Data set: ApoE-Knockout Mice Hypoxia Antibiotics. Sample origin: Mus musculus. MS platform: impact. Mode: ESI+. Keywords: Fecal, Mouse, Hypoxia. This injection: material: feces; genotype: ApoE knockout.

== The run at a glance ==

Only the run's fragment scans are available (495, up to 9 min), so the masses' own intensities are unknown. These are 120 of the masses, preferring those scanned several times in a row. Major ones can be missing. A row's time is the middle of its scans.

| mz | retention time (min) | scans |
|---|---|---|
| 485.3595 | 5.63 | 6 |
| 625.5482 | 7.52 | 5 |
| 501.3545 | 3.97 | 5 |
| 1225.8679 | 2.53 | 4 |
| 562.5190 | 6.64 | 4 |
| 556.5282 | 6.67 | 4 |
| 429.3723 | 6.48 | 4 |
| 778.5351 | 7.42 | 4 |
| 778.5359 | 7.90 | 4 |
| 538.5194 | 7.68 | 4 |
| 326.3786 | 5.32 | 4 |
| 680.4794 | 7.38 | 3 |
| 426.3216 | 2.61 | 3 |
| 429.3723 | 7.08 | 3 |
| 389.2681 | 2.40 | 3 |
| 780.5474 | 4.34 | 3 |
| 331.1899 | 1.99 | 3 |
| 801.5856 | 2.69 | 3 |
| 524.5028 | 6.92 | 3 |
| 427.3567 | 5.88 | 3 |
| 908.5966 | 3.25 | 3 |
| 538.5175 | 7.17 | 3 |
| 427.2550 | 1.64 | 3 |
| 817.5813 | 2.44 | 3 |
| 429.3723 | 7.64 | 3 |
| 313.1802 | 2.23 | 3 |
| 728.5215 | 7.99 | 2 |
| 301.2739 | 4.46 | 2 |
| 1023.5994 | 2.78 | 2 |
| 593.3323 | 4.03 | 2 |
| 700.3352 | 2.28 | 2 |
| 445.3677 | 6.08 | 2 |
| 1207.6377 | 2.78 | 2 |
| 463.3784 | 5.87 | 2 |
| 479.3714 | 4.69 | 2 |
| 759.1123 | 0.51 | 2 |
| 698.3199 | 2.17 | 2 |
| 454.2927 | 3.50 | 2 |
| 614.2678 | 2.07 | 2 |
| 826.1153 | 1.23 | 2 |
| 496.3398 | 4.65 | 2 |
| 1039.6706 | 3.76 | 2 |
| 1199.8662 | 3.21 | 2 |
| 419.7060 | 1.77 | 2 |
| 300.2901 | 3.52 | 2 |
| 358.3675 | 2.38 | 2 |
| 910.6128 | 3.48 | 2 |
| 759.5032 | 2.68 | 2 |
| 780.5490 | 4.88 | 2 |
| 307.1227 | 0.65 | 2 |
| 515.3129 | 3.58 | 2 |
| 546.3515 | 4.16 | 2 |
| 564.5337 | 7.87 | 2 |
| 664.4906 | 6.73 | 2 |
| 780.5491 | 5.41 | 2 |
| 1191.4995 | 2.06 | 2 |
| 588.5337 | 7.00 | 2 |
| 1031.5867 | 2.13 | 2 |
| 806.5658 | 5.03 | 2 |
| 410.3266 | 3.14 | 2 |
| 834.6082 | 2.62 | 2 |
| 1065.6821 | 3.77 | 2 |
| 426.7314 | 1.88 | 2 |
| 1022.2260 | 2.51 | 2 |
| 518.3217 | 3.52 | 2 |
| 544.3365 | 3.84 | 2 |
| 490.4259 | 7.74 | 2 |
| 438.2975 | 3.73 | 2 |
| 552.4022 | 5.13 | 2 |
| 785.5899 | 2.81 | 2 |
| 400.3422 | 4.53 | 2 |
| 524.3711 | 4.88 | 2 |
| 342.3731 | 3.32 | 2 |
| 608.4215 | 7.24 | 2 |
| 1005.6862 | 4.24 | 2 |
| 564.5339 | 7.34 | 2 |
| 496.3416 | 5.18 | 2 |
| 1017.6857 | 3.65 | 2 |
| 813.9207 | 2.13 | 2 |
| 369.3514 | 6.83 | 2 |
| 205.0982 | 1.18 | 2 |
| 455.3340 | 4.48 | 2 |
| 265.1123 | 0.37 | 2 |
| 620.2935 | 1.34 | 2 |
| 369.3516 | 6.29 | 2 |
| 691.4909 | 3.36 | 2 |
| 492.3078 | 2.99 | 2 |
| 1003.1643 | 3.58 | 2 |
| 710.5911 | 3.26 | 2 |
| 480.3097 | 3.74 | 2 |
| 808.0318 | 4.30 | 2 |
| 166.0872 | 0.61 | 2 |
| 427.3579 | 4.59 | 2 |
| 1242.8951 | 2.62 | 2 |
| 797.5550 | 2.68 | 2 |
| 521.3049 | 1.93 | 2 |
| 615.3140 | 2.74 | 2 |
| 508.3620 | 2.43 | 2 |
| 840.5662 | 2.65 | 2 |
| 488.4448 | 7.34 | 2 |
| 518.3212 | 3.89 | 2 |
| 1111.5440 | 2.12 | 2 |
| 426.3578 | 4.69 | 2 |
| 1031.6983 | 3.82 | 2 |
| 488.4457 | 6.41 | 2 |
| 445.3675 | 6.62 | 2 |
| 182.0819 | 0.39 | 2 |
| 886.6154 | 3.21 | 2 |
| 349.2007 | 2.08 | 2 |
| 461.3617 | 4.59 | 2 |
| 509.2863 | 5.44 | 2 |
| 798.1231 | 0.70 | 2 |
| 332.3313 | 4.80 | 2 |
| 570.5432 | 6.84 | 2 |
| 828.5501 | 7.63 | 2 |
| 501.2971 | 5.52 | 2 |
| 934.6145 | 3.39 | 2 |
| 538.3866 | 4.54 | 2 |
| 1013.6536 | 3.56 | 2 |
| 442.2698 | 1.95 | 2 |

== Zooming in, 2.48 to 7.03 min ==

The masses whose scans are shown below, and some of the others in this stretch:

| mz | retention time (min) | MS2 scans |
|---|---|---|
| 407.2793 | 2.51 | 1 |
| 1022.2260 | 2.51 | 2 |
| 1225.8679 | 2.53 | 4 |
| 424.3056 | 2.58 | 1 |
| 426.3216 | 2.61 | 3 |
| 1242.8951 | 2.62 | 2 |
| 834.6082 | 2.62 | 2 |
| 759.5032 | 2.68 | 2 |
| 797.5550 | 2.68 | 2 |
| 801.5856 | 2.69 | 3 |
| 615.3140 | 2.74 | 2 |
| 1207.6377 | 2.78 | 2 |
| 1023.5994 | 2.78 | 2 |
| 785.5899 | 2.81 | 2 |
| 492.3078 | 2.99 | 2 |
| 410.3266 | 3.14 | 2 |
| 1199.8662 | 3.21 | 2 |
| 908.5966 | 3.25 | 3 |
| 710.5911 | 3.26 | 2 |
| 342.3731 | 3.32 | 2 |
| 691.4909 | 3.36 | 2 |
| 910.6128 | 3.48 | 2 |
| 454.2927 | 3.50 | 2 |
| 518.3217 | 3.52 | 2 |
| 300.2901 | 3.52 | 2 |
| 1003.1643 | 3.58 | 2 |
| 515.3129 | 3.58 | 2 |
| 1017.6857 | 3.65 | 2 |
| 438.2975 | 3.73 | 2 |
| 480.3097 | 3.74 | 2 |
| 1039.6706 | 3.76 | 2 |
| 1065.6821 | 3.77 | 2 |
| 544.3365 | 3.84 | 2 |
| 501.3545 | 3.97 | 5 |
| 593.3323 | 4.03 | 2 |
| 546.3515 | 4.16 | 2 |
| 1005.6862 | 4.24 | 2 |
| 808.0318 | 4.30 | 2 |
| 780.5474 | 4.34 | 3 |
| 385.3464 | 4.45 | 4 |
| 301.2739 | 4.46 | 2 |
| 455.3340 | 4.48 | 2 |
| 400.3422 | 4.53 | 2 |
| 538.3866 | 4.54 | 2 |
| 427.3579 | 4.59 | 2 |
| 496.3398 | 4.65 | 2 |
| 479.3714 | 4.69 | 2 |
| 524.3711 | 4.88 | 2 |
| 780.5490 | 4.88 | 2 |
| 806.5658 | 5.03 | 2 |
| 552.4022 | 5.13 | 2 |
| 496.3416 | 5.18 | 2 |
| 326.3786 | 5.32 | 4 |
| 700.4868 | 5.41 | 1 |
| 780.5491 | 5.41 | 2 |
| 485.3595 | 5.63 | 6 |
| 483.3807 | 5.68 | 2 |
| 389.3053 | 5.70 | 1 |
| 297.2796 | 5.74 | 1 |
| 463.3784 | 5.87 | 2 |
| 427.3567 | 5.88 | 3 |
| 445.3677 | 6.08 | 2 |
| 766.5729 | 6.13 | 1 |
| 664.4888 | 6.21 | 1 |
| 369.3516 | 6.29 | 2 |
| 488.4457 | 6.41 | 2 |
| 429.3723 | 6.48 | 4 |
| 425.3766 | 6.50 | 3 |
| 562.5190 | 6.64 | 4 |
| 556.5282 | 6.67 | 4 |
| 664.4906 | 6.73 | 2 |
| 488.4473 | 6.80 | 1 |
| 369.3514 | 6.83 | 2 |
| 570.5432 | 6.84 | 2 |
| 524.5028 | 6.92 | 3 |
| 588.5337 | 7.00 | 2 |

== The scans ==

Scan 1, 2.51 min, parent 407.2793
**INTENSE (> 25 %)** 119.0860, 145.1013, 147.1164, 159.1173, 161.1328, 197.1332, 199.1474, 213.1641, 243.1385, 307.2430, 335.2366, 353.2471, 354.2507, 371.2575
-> Tentative: 3-alpha-7-beta-12-keto (C24H38O5, [M+H]+), CC(CCC(=O)O)C1CCC2C3C(O)CC4CC(O)CCC4(C)C3CC(=O)C12C, or a close isomer.
Assigned peaks: 371.2575: C24H35O3+ (2 H2O lost) | 353.2471: C24H33O2+ (3 H2O lost) | 335.2366: C24H31O+ | 307.2430: C23H31+ | 213.1641: C16H21+ | 199.1474: C15H19+ | 197.1332: C15H17+ | 161.1328: C12H17+ | 159.1173: C12H15+ | 147.1164: C11H15+ | 145.1013: C11H13+ | 119.0860: C9H11+

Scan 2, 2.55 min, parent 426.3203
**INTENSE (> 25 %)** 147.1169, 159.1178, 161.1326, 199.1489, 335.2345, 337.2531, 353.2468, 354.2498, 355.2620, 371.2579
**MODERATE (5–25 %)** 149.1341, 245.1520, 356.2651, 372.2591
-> Ion C24H44NO5+, likely [M+NH4]+ of C24H40O5; structure open. This scan alone may not settle the call.
Assigned peaks: 355.2620: C24H35O2+ | 337.2531: C24H33O+ | 199.1489: C15H19+ | 161.1326: C12H17+ | 159.1178: C12H15+ | 147.1169: C11H15+

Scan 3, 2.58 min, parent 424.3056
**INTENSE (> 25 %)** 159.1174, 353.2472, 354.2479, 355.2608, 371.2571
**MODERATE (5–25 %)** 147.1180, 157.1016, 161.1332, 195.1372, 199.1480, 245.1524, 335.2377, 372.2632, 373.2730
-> Elutes with scan 1, and together they fit one molecule, C24H38O5, as [M+H]+ there and [M+NH4]+ here. So this ion is probably C24H42NO5+.
Chance of each structure: 3-alpha-7-beta-12-keto, CC(CCC(=O)O)C1CCC2C3C(O)CC4CC(O)CCC4(C)C3CC(=O)C12C as [M+NH4]+ 0.28 | 7-Ketodeoxycholic acid, CC(CCC(=O)O)C1CCC2C3C(=O)CC4CC(O)CCC4(C)C3CC(O)C12C as [M+NH4]+ 0.09 | CC(CCC(=O)O)C1CCC2C3C(CCC12C)C1(C)CCC(O)CC1(O)C3C=O as [M+NH4]+ 0.03 | CC(CCC(=O)O)C1CCC2C3C(O)CC4CC(N)(O)CCC4(C)C3CC(O)C12C as [M+H]+ 0.03 | other 0.57
Assigned peaks: 371.2571: C24H35O3+ (2 H2O + NH3 lost) | 353.2472: C24H33O2+ | 335.2377: C24H31O+ | 199.1480: C15H19+ | 195.1372: C12H19O2+ | 161.1332: C12H17+ | 159.1174: C12H15+ | 157.1016: C12H13+ | 147.1180: C11H15+

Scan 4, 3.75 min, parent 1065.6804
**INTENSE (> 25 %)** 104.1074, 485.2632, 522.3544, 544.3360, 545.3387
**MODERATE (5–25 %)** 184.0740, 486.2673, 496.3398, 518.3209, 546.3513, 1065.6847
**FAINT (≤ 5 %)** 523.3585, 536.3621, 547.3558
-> Ion formula C52H104N2NaO14P2+; adduct and structure open. Some main peaks are unassigned, so the spectrum may be mixed.

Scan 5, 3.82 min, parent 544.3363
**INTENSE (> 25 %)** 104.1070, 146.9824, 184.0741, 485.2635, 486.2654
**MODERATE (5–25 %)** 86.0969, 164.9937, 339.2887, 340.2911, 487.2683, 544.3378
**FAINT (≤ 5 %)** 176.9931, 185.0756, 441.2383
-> C26H52NO7P, [M+Na]+: LPC 18:1 or an isomer (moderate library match).
Assigned peaks: 544.3378: C26H52NNaO7P+ precursor | 485.2635: C23H43NaO7P+ (C3H9N lost) | 441.2383: C21H39NaO6P+ | 146.9824: C2H5NaO4P+ | 104.1070: C5H14NO+ | 86.0969: C5H12N+

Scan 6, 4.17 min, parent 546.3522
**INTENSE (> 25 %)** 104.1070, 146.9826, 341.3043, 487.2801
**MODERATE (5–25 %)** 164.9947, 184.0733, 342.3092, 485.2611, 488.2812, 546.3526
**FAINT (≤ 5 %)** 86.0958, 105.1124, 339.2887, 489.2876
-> [M+Na]+ of C26H54NO7P. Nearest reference: LPC 18:0; the fit is partial. The spectrum gives chain length, not branching or attachment site. Compound class: lysophosphatidylcholine.
Assigned peaks: 546.3526: C26H54NNaO7P+ precursor | 487.2801: C23H45NaO7P+ (C3H9N lost) | 341.3043: C21H41O3+ | 146.9826: C2H5NaO4P+ | 104.1070: C5H14NO+

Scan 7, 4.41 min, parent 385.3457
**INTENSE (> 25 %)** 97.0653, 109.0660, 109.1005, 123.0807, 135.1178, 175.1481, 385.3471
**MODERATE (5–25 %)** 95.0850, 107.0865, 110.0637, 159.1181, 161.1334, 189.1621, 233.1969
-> Ion formula C27H45O+; adduct and structure open. Class: Steroids and steroid derivatives.
Assigned peaks: 385.3471: C27H45O+ precursor | 175.1481: C13H19+ | 161.1334: C12H17+ | 159.1181: C12H15+ | 135.1178: C10H15+ | 123.0807: C8H11O+ | 109.1005: C8H13+ | 109.0660: C7H9O+ | 107.0865: C8H11+ | 97.0653: C6H9O+ | 95.0850: C7H11+

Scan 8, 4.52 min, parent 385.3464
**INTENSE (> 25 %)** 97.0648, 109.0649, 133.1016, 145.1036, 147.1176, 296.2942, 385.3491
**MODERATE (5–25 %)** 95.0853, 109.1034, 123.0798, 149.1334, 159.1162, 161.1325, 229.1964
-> Ion formula C27H45O+; adduct and structure open. Class: Steroids and steroid derivatives.
Assigned peaks: 385.3491: C27H45O+ precursor | 229.1964: C17H25+ | 161.1325: C12H17+ | 159.1162: C12H15+ | 149.1334: C11H17+ | 147.1176: C11H15+ | 133.1016: C10H13+ | 123.0798: C8H11O+ | 109.0649: C7H9O+ | 97.0648: C6H9O+ | 95.0853: C7H11+

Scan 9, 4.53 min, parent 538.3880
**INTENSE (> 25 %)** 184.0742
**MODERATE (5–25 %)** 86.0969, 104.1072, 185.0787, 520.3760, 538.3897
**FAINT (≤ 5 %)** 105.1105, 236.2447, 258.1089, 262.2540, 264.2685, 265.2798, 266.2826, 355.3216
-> Fragments are those of a lysophosphatidylcholine. Mass fits LPC 19:0, C27H56NO7P, as [M+H]+.
Assigned peaks: 538.3897: C27H57NO7P+ precursor | 520.3760: C27H55NO6P+ (H2O lost) | 264.2685: C18H34N+ | 184.0742: C5H15NO4P+ | 104.1072: C5H14NO+ | 86.0969: C5H12N+

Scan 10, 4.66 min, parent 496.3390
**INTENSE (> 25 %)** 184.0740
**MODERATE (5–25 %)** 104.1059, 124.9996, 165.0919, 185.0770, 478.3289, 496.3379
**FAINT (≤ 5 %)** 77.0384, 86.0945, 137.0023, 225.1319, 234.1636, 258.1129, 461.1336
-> LPC 16:0, C24H50NO7P, [M+H]+; lysophosphatidylcholine by its class-specific fragments.
Assigned peaks: 496.3379: C24H51NO7P+ precursor | 478.3289: C24H49NO6P+ (H2O lost) | 184.0740: C5H15NO4P+ | 165.0919: C10H13O2+ | 124.9996: C2H6O4P+ | 77.0384: C6H5+

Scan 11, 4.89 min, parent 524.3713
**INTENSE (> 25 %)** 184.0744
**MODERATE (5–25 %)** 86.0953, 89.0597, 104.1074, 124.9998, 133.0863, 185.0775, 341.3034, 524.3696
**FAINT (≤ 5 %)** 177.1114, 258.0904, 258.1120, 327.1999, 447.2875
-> Lipid: LPC 18:0 (C26H54NO7P, [M+H]+).
Assigned peaks: 524.3696: C26H55NO7P+ precursor | 184.0744: C5H15NO4P+ | 124.9998: C2H6O4P+ | 104.1074: C5H14NO+

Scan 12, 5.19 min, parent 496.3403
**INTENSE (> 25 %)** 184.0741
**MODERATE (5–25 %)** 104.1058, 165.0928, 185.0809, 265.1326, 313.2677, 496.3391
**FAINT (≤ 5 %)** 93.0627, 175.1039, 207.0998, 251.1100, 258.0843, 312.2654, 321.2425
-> Level 3: LPC 16:0 | C24H50NO7P | [M+H]+. Branching and the place of the chain on the backbone are not determined.
Assigned peaks: 496.3391: C24H51NO7P+ precursor | 185.0809: C9H13O4+ | 184.0741: C5H15NO4P+

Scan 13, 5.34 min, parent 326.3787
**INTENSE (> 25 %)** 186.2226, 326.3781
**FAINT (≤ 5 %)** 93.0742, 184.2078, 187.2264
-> [M]+ of C22H48N: Didecyl-dimethylammonium, CCCCCCCCCC[N+](C)(C)CCCCCCCCCC, or an isomer much like it. Class: Organonitrogen compounds.
Chance of each structure for C22H48N [M]+: Didecyl-dimethylammonium, CCCCCCCCCC[N+](C)(C)CCCCCCCCCC 0.48 | other 0.52
Assigned peaks: 326.3781: C22H48N+ precursor | 186.2226: C12H28N+

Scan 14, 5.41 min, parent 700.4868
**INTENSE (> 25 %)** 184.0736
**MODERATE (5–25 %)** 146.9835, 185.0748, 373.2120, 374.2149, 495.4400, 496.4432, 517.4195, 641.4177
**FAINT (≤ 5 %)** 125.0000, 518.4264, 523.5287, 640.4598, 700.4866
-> Best ion formula, uncertain: C36H72NNaO8P+. Class: Glycerophospholipids.
Assigned peaks: 700.4866: C36H72NNaO8P+ precursor | 641.4177: C33H63NaO8P+ (C3H9N lost) | 373.2120: C17H35NaO5P+

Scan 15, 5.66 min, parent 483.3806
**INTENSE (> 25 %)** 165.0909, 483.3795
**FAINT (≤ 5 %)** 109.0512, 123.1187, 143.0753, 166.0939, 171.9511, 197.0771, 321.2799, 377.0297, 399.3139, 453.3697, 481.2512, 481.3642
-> Best ion formula, uncertain: C30H52NaO3+.
Assigned peaks: 483.3795: C30H52NaO3+ precursor | 453.3697: C29H50NaO2+ (CH2O lost) | 321.2799: C21H37O2+ | 165.0909: C10H13O2+

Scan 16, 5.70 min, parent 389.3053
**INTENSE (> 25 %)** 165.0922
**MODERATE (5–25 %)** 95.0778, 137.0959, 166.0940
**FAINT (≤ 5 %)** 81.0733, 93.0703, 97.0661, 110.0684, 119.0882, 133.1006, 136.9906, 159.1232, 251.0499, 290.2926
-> Ion C25H41O3+, likely [M+H]+ of C25H40O3; structure open. Class: Benzopyrans. This scan alone may not settle the call.
Chance of each structure for C25H40O3 [M+H]+: CC(=O)C(C)CCCC(C)CCCC1(C)CCc2c(C)c(O)c(C)c(C)c2O1 0.36 | CCCCCCCCCCC1(C)CCc2c(C)c(OC(C)=O)c(C)c(C)c2O1 0.04 | other 0.60
Assigned peaks: 165.0922: C10H13O2+ | 137.0959: C9H13O+

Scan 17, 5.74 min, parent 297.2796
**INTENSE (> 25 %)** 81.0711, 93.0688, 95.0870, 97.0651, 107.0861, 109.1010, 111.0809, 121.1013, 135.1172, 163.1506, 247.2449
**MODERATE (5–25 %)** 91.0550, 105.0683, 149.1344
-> Likely the lipid FA 18:1 methyl ester (C19H36O2, [M+H]+). This scan alone may not settle the call.
Assigned peaks: 135.1172: C10H15+ | 121.1013: C9H13+ | 111.0809: C7H11O+ | 109.1010: C8H13+ | 107.0861: C8H11+ | 97.0651: C6H9O+ | 91.0550: C7H7+ | 81.0711: C6H9+

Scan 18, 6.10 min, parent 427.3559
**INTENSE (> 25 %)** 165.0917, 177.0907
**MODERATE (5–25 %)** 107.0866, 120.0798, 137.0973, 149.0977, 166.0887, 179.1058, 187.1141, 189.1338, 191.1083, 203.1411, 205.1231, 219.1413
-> Candidate ion formulas, none certain: C29H47O2+ 0.58. If C29H47O2+: fragments: 205.1231 C13H17O2+, 177.0907 C11H13O2+, 165.0917 C10H13O2+, 137.0973 C9H13O+, 107.0866 C8H11+. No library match.

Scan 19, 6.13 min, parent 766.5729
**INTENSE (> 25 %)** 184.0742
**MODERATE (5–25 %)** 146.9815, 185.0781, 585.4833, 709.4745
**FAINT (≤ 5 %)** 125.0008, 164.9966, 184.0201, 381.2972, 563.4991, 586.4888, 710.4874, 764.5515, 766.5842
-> Ion formula C44H81NO7P+; adduct and structure open. Class: Glycerophospholipids.
Assigned peaks: 766.5842: C44H81NO7P+ precursor | 184.0742: C5H15NO4P+

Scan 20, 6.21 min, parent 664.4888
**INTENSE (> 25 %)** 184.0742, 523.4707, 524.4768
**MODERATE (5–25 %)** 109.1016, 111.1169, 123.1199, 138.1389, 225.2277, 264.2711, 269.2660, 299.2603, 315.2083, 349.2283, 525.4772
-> Ion formula C35H71NO8P+; adduct and structure open. Class: Glycerophospholipids.
Assigned peaks: 523.4707: C33H63O4+ | 315.2083: C17H32O3P+ | 299.2603: C18H35O3+ | 184.0742: C5H15NO4P+ | 111.1169: C8H15+ | 109.1016: C8H13+

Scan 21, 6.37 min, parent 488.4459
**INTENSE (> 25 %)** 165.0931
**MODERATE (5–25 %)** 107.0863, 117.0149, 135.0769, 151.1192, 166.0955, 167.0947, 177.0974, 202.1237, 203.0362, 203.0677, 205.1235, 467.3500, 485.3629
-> Best ion formula, uncertain: C32H58NO2+. Some main peaks are unassigned, so the spectrum may be mixed.

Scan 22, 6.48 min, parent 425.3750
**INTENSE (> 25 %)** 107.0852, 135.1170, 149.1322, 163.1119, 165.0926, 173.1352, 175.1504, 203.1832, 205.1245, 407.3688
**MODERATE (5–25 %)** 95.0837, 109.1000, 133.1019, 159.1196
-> Best ion formula, uncertain: C30H49O+. This scan alone may not settle the call. Some main peaks are unassigned, so the spectrum may be mixed.

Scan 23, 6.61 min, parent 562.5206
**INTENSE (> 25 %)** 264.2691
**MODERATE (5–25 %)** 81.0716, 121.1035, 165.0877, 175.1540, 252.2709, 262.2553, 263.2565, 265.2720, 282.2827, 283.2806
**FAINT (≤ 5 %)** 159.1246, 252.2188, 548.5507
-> Lipid Cer 36:3;O2 (C36H67NO3, [M+H]+); chains and positions are not fixed. This scan alone may not settle the call.
Assigned peaks: 264.2691: C18H34N+

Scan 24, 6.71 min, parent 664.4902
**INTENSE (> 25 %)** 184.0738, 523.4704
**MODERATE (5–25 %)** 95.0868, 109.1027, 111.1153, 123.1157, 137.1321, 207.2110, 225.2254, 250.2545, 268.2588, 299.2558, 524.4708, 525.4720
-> Ion formula C35H71NO8P+; adduct and structure open.
Assigned peaks: 523.4704: C33H63O4+ | 250.2545: C17H32N+ | 207.2110: C15H27+ | 184.0738: C5H15NO4P+ | 137.1321: C10H17+ | 95.0868: C7H11+

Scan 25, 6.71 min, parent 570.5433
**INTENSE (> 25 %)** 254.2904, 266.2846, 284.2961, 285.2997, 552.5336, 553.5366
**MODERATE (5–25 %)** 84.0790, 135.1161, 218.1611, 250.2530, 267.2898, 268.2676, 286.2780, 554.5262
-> Likely the lipid Cer 35:0;O3 (C35H71NO4, [M+H]+).

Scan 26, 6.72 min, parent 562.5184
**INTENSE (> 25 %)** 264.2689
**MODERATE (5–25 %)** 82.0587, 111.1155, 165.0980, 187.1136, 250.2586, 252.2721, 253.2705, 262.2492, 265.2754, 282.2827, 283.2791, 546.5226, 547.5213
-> Ion C36H68NO3+, likely [M+H]+ of C36H67NO3; structure open. This scan alone may not settle the call.
Assigned peaks: 264.2689: C18H34N+

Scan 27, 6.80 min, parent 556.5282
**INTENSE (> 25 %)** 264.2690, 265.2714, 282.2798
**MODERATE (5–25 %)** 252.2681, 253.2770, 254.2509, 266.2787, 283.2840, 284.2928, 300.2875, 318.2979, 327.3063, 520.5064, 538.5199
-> A weak lead: Cer 34:0;O3, C34H69NO4, [M+H]+. This scan alone may not settle the call.
Assigned peaks: 538.5199: C34H68NO3+ (H2O lost) | 282.2798: C18H36NO+ | 264.2690: C18H34N+ | 252.2681: C17H34N+

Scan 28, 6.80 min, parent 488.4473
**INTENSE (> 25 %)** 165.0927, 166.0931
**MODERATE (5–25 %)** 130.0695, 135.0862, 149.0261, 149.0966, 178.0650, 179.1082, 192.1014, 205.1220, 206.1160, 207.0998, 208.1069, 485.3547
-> Ion formula C32H58NO2+; adduct and structure open. Some main peaks are unassigned, so the spectrum may be mixed.

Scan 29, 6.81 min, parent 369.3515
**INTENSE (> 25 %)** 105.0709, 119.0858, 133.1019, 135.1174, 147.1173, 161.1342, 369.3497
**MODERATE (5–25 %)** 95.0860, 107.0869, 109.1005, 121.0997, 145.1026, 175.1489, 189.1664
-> Ion C27H45+, likely [M+H-2H2O]+ of C27H48O2; structure open. Class: Steroids and steroid derivatives.
Chance of each structure for C27H48O2 [M+H-2H2O]+: 5-beta-cholestan-3-beta,6-beta-diol, CC(C)CCCC(C)C1CCC2C3CC(O)C4CC(O)CCC4(C)C3CCC12C 0.13 | CC(C)CCCC(C)C1CCC2C3CCC4CC(O)CC(O)C4(C)C3CCC12C 0.06 | 5beta-cholestane-3alpha,7alpha-diol, CC(C)CCCC(C)C1CCC2C3C(O)CC4CC(O)CCC4(C)C3CCC12C 0.05 | 5alpha-Hydroxycholesterol, CC(C)CCCC(C)C1CCC2C3CCC4(O)CC(O)CCC4(C)C3CCC12C 0.05 | other 0.71
Assigned peaks: 369.3497: C27H45+ precursor | 175.1489: C13H19+ | 147.1173: C11H15+ | 135.1174: C10H15+ | 133.1019: C10H13+ | 119.0858: C9H11+ | 109.1005: C8H13+ | 105.0709: C8H9+ | 95.0860: C7H11+

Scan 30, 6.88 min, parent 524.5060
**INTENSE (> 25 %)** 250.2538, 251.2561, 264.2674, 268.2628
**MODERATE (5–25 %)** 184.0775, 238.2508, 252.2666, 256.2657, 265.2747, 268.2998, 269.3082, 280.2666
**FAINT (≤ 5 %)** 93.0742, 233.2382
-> ceramide; Cer 33:1;O2; C33H65NO3; [M+H]+.
Assigned peaks: 268.2998: C18H38N+ | 268.2628: C17H34NO+ | 256.2657: C16H34NO+ | 250.2538: C17H32N+

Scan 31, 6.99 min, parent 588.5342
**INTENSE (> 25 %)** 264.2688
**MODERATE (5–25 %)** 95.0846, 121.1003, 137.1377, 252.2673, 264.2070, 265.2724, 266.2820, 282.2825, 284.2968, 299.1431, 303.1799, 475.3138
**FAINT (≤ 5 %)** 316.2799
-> Ion C38H70NO3+, likely [M+H]+ of C38H69NO3; structure open. Class: Sphingolipids.
Assigned peaks: 284.2968: C18H38NO+ | 264.2688: C18H34N+

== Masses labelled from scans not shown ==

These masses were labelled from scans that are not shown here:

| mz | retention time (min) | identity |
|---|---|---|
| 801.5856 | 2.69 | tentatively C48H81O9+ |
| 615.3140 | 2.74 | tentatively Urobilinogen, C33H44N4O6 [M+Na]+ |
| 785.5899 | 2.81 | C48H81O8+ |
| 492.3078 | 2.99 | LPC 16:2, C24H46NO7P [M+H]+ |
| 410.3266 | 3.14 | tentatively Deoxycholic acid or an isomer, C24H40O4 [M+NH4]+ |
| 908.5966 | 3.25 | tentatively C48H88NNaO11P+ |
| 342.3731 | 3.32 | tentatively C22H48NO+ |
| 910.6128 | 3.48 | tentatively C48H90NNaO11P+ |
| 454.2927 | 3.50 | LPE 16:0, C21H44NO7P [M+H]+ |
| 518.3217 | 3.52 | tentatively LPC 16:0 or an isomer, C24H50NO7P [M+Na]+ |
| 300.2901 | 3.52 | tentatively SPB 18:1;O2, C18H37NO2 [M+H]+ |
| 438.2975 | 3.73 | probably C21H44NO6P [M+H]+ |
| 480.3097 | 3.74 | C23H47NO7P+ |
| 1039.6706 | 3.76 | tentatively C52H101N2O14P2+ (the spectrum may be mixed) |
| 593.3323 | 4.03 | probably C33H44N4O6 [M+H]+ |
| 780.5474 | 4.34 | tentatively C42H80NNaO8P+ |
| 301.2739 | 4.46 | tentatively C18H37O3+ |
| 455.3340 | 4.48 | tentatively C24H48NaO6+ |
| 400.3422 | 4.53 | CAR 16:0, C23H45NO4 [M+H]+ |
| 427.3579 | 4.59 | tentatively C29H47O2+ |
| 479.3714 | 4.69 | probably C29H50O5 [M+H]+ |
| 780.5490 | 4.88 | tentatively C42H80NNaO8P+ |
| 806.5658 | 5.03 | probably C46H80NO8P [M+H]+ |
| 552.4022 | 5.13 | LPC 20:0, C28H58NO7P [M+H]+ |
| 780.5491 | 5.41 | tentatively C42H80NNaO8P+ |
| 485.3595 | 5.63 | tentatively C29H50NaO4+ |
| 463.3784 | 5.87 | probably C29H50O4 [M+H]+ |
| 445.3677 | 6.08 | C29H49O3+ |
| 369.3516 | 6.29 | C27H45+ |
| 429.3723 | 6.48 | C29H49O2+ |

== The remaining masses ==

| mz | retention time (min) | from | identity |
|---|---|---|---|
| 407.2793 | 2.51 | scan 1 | tentatively 3-alpha-7-beta-12-keto or an isomer, C24H38O5 [M+H]+ |
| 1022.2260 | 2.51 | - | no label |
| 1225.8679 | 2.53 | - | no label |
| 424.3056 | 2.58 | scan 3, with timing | probably [M+NH4]+ of the molecule that gives 407.2793 (tentatively 3-alpha-7-beta-12-keto or an isomer) |
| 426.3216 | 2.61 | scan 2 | probably C24H40O5 [M+NH4]+ |
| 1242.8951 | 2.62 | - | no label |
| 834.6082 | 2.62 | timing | probably [2M+NH4]+ of the molecule that gives 426.3216 (C24H40O5) |
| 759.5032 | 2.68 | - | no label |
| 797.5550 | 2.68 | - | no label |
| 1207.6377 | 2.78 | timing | probably [2M+Na]+ of the molecule that gives 615.3140 (tentatively Urobilinogen) |
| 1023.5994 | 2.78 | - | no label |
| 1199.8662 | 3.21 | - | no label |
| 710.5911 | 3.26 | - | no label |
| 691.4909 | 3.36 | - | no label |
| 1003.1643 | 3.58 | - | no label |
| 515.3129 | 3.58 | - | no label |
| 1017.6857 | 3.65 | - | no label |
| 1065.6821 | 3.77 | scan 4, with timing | probably [2M+Na]+ of the molecule that gives 544.3365 (tentatively LPC 18:1 or an isomer) |
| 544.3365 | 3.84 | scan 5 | tentatively LPC 18:1 or an isomer, C26H52NO7P [M+Na]+ |
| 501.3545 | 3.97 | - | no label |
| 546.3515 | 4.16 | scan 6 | tentatively LPC 18:0 or an isomer, C26H54NO7P [M+Na]+ |
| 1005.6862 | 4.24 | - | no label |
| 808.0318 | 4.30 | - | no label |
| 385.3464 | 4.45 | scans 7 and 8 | C27H45O+ |
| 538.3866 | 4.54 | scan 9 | LPC 19:0, C27H56NO7P [M+H]+ |
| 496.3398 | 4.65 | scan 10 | LPC 16:0, C24H50NO7P [M+H]+ |
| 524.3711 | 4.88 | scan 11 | LPC 18:0, C26H54NO7P [M+H]+ |
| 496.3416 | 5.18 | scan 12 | LPC 16:0, C24H50NO7P [M+H]+ |
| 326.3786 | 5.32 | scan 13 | Didecyl-dimethylammonium or an isomer, C22H48N [M]+, usually a lab contaminant |
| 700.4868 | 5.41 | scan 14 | tentatively C36H72NNaO8P+ |
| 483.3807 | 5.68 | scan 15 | tentatively C30H52NaO3+ |
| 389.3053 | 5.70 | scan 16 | probably C25H40O3 [M+H]+ |
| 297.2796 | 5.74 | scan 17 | likely FA 18:1 methyl ester, C19H36O2 [M+H]+ |
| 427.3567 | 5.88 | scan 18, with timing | probably [M+H-2H2O]+ of the molecule that gives 463.3784 (C29H50O4) |
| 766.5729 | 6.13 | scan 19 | C44H81NO7P+ |
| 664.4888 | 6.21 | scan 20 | C35H71NO8P+ |
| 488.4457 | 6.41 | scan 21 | tentatively C32H58NO2+ (the spectrum may be mixed) |
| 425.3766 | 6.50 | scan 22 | tentatively C30H49O+ (the spectrum may be mixed) |
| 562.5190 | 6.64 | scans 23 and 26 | likely Cer 36:3;O2, C36H67NO3 [M+H]+ |
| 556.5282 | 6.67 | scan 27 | tentatively Cer 34:0;O3, C34H69NO4 [M+H]+ |
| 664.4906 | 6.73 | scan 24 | C35H71NO8P+ |
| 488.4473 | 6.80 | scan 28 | probably C32H58NO2+ (the spectrum may be mixed) |
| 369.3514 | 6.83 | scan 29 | probably C27H48O2 [M+H-2H2O]+ |
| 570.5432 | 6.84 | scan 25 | likely Cer 35:0;O3, C35H71NO4 [M+H]+ |
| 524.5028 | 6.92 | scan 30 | Cer 33:1;O2, C33H65NO3 [M+H]+ |
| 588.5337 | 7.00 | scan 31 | probably C38H69NO3 [M+H]+ |

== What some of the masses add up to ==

- At 2.51 min, 2 masses probably come from one molecule, tentatively 3-alpha-7-beta-12-keto or an isomer (C24H38O5): 407.2793 [M+H]+ and 424.3056 [M+NH4]+.
- At 2.61 min, 2 masses probably come from one molecule, C24H40O5: 426.3216 [M+NH4]+ and 834.6082 [2M+NH4]+.
- At 2.74 min, 2 masses probably come from one molecule, tentatively Urobilinogen (C33H44N4O6): 615.3140 [M+Na]+ and 1207.6377 [2M+Na]+.
- At 3.84 min, 2 masses probably come from one molecule, tentatively LPC 18:1 or an isomer (C26H52NO7P): 544.3365 [M+Na]+ and 1065.6821 [2M+Na]+.
- At 5.87 min, 2 masses probably come from one molecule, C29H50O4: 463.3784 [M+H]+ and 427.3567 [M+H-2H2O]+.